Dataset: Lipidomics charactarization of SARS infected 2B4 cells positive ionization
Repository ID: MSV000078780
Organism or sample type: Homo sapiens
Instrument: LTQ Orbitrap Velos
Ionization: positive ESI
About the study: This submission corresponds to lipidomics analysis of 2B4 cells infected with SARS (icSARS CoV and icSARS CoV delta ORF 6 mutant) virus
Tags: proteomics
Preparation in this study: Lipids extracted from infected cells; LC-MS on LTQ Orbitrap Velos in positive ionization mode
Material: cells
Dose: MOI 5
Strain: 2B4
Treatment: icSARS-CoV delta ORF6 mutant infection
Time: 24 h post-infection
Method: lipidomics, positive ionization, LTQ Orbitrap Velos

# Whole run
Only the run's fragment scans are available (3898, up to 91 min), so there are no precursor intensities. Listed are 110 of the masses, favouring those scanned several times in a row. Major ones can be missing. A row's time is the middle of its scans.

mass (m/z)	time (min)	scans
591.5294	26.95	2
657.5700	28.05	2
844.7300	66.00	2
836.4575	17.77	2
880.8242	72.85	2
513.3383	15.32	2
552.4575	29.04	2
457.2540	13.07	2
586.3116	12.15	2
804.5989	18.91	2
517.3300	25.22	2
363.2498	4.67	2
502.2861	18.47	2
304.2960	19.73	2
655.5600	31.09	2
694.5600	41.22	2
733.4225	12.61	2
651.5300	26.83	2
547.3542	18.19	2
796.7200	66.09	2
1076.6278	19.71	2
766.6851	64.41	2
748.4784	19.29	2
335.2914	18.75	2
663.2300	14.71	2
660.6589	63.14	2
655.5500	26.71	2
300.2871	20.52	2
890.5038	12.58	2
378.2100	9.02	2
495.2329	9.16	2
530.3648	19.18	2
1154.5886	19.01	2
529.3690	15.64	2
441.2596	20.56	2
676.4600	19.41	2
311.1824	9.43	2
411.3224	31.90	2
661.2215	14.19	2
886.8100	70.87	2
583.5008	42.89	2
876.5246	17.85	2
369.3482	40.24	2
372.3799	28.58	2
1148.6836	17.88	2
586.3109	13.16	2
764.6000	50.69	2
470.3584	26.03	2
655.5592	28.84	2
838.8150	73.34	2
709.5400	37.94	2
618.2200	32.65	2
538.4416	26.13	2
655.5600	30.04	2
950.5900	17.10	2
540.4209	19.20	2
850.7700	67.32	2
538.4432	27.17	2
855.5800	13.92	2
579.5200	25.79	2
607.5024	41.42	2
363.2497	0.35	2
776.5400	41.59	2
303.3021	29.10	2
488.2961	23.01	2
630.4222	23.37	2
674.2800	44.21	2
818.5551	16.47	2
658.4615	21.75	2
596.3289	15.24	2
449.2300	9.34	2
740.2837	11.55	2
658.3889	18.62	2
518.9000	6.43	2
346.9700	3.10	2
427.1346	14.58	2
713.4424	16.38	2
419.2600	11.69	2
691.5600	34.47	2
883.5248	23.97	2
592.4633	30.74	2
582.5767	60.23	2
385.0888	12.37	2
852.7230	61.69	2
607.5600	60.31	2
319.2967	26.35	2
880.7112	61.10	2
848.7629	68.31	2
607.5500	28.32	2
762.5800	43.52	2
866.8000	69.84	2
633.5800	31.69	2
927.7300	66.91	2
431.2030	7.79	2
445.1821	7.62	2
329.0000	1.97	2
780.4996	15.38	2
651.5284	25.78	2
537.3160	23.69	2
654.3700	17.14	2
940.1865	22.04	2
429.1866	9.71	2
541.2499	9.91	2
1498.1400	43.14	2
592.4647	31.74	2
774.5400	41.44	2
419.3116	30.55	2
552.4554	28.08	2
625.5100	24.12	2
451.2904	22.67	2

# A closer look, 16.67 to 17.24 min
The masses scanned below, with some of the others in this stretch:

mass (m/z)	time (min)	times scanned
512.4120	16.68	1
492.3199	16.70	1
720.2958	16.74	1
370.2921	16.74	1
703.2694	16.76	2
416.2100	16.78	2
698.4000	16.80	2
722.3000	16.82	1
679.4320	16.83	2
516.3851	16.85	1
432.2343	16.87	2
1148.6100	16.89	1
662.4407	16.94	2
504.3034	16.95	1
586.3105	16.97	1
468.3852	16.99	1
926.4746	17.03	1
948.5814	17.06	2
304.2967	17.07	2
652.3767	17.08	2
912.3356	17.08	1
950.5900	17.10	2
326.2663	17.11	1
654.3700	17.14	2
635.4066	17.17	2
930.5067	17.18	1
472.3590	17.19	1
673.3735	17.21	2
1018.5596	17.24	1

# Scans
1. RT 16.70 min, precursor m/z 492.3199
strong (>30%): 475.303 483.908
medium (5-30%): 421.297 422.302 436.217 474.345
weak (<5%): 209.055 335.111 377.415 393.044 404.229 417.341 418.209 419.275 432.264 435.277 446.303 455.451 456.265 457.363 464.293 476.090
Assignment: Tentative composition C28H47NO4P+. Another ion of the same compound would help confirm this. Much of the strong signal is not assigned to this ion.

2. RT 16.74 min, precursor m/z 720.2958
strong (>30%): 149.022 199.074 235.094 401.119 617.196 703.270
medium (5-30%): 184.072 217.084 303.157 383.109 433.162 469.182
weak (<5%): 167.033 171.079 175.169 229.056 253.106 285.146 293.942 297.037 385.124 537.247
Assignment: Losses from the precursor: NH3 to 703.270. Fragments: 703.270 C39H43O12+, 149.022 C8H5O3+. Tentative composition C39H46NO12+.

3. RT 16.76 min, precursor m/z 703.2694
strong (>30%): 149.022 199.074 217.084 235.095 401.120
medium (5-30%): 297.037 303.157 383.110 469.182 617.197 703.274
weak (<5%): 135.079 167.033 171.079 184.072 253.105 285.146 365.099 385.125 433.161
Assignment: Candidate ion formulas, none certain: C39H43O12+ 0.48.

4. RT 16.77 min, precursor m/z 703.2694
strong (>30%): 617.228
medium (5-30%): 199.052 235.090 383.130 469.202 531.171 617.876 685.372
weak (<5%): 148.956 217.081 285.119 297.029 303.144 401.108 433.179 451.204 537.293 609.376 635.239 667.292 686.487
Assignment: Candidate ion formulas, none certain: C37H43ClF3N2O6+ 0.89. Top candidate: [M+H]+ of C37H42ClF3N2O6.

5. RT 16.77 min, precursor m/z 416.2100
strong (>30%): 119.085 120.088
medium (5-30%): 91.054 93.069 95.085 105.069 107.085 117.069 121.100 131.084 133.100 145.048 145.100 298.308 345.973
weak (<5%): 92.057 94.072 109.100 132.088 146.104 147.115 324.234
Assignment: Tentative composition C24H31O6+. The selected precursor is its M+1 isotope peak.

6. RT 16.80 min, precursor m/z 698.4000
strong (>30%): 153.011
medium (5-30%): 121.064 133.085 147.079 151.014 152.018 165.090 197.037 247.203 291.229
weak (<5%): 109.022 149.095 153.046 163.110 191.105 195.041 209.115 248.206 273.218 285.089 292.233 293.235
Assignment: By mass alone: 165.090 C10H13O2+, 133.085 C6H13O3+, 121.064 C8H9O+.

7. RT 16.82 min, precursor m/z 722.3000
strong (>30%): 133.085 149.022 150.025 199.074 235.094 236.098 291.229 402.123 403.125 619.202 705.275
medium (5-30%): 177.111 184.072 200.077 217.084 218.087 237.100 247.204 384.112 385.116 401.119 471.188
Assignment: Losses from the precursor: NH3 to 705.275. By mass alone: 133.085 C6H13O3+.

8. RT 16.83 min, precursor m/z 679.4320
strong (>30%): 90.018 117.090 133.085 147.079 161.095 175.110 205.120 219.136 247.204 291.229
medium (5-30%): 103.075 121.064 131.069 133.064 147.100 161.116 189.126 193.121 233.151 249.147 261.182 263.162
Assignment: By mass alone: 161.116 C8H17O3+, 133.085 C6H13O3+, 131.069 C6H11O3+, 117.090 C6H13O2+, 103.075 C5H11O2+. Candidate ion formulas, none certain: C33H63N2O12+ 0.14.

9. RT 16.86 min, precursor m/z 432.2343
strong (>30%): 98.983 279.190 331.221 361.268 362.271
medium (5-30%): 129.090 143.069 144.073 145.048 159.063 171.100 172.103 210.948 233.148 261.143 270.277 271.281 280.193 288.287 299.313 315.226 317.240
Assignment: Tentative composition C24H34NO6+. This scan alone may not settle the call.

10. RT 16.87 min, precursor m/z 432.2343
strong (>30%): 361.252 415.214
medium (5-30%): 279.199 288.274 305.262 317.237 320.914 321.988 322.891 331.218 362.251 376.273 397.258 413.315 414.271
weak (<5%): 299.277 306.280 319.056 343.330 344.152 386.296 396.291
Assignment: Tentative composition C24H34NO6+. This scan alone may not settle the call.

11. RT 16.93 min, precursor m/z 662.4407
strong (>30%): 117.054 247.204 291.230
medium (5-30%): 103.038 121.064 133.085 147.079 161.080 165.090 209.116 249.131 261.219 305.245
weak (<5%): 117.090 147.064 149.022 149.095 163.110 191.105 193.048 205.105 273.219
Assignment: [M+NH4]+ of C34H60O11; a weak lead is CCCCCCCCCc1ccc(OCCOCCOCCOCCOCCOCCOCCOCCOCC(=O)OC)cc1 or something close to it. Likely class: Phenol ethers.
Structure candidates for C34H60O11 [M+NH4]+, most likely first:
CCCCCCCCCc1ccc(OCCOCCOCCOCCOCCOCCOCCOCCOCC(=O)OC)cc1, p=41%
CCCCCCCCCc1ccc(OCCOCCOCCOCCOCCOCCOCCOCCOCCC(=O)O)cc1, p=17%
other, p=42%

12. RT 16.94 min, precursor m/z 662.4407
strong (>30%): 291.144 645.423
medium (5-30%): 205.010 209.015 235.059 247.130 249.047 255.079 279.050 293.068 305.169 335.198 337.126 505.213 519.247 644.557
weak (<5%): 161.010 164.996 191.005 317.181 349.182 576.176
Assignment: Ion formula C34H64NO11+; adduct and structure open. This scan alone may not settle the call.

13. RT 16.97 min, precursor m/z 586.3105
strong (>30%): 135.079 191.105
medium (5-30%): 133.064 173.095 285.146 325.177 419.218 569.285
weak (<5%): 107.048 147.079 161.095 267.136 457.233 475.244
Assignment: Losses from the precursor: NH3 to 569.285. [M+NH4]+ of C36H40O6; a weak lead is CC(C)(c1ccc(O)cc1)c1ccc(OCC(O)COc2ccc(C(C)(C)c3ccc(OCC4CO4)cc3)cc2)cc1 or something close to it.
Structure candidates for C36H40O6 [M+NH4]+, most likely first:
CC(C)(c1ccc(O)cc1)c1ccc(OCC(O)COc2ccc(C(C)(C)c3ccc(OCC4CO4)cc3)cc2)cc1, p=22%
CC1(C)c2ccc(cc2)OCC(O)COc2ccc(cc2)C(C)(C)c2ccc(cc2)OCC(O)COc2ccc1cc2, p=22%
other, p=56%

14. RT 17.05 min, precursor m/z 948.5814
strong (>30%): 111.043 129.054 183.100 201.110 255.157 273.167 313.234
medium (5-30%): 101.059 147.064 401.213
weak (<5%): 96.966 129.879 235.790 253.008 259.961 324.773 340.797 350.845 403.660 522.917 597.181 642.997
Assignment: By mass alone: 147.064 C6H11O4+, 129.054 C6H9O3+, 111.043 C6H7O2+, 101.059 C5H9O2+.

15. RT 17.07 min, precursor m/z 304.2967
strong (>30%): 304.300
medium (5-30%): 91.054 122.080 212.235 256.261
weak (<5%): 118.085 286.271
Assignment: By mass alone: 91.054 C7H7+.

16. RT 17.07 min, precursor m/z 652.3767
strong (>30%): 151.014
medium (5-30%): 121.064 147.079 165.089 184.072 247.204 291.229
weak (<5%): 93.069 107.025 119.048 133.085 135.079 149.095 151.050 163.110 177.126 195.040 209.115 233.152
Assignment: By mass alone: 121.064 C8H9O+. Candidate ion formulas, none certain: C31H59NO11P+ 0.77.

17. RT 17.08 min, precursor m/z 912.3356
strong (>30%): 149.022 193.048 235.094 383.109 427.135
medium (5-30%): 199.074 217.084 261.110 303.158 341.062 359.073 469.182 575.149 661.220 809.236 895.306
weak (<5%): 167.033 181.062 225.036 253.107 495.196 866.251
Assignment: Peaks explained: 235.094 C13H15O4+, 193.048 C10H9O4+, 149.022 C8H5O3+. Ion C49H54NO16+, likely [M+NH4]+ of C49H50O16; structure open.

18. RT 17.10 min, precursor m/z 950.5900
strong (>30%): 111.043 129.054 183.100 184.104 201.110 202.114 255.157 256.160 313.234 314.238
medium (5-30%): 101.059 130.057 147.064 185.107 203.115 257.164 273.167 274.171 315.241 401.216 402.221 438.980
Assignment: By mass alone: 147.064 C6H11O4+, 129.054 C6H9O3+, 111.043 C6H7O2+, 101.059 C5H9O2+.

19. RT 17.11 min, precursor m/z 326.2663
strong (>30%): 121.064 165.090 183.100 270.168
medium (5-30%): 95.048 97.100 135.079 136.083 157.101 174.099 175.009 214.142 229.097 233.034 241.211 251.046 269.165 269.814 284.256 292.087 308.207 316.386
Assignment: Tentative composition C19H36NO3+.
Structure candidates for C19H32O3 [M+NH4]+, most likely first:
2-[2-(4-nonylphenoxy)ethoxy]ethanol, CCCCCCCCCc1ccc(OCCOCCO)cc1, p=28%
other, p=72%

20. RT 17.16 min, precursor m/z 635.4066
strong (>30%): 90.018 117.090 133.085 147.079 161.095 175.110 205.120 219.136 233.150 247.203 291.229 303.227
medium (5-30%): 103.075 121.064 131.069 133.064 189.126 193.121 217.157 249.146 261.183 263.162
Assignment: By mass alone: 133.085 C6H13O3+, 131.069 C6H11O3+, 121.064 C8H9O+, 117.090 C6H13O2+, 103.075 C5H11O2+.

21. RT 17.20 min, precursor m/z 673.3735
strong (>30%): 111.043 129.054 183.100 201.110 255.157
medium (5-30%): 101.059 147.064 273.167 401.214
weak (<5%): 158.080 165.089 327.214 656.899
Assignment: Ion C34H57O13+, likely [M+H]+ of C34H56O13; structure open.

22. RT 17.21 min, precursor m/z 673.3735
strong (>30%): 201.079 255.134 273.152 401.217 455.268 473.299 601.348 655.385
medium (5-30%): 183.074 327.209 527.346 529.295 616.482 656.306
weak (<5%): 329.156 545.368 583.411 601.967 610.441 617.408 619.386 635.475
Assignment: Tentative composition C34H57O13+. This scan alone may not settle the call. Much of the strong signal is not assigned to this ion.

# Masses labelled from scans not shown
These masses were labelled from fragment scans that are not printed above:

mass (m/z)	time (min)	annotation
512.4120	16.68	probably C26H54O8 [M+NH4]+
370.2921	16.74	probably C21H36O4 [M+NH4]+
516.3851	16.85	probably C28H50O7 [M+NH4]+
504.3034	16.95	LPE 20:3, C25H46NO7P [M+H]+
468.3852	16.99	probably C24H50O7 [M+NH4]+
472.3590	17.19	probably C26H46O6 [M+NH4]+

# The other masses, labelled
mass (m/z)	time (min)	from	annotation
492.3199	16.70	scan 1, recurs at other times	tentatively C28H47NO4P+ (the spectrum may be mixed) (perhaps background, or a peak's tail)
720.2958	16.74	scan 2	tentatively C39H46NO12+
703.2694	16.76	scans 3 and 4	unknown
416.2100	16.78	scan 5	perhaps an isotope peak of C24H31O6+
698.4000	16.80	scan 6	unknown
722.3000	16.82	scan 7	unknown
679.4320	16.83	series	likely a PEG-type polymer or detergent, one of a series with steps of C2H4O
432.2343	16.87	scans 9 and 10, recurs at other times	tentatively C24H34NO6+ (perhaps background, or a peak's tail)
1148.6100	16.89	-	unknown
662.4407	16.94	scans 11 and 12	tentatively CCCCCCCCCc1ccc(OCCOCCOCCOCCOCCOCCOCCOCCOCC(=O)OC)cc1 or an isomer, C34H60O11 [M+NH4]+, usually a lab contaminant
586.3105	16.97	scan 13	tentatively CC(C)(c1ccc(O)cc1)c1ccc(OCC(O)COc2ccc(C(C)(C)c3ccc(OCC4CO4)cc3)cc2)cc1 or an isomer, C36H40O6 [M+NH4]+, usually a lab contaminant
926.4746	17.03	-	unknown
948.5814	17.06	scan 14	unknown
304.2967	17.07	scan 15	unknown
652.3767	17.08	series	likely a PEG-type polymer or detergent, one of a series with steps of C2H4O
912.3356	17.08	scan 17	probably C49H50O16 [M+NH4]+
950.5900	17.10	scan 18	unknown
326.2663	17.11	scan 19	tentatively C19H36NO3+
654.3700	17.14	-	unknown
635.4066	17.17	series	likely a PEG-type polymer or detergent, one of a series with steps of C2H4O
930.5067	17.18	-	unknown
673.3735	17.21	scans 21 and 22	probably C34H56O13 [M+H]+
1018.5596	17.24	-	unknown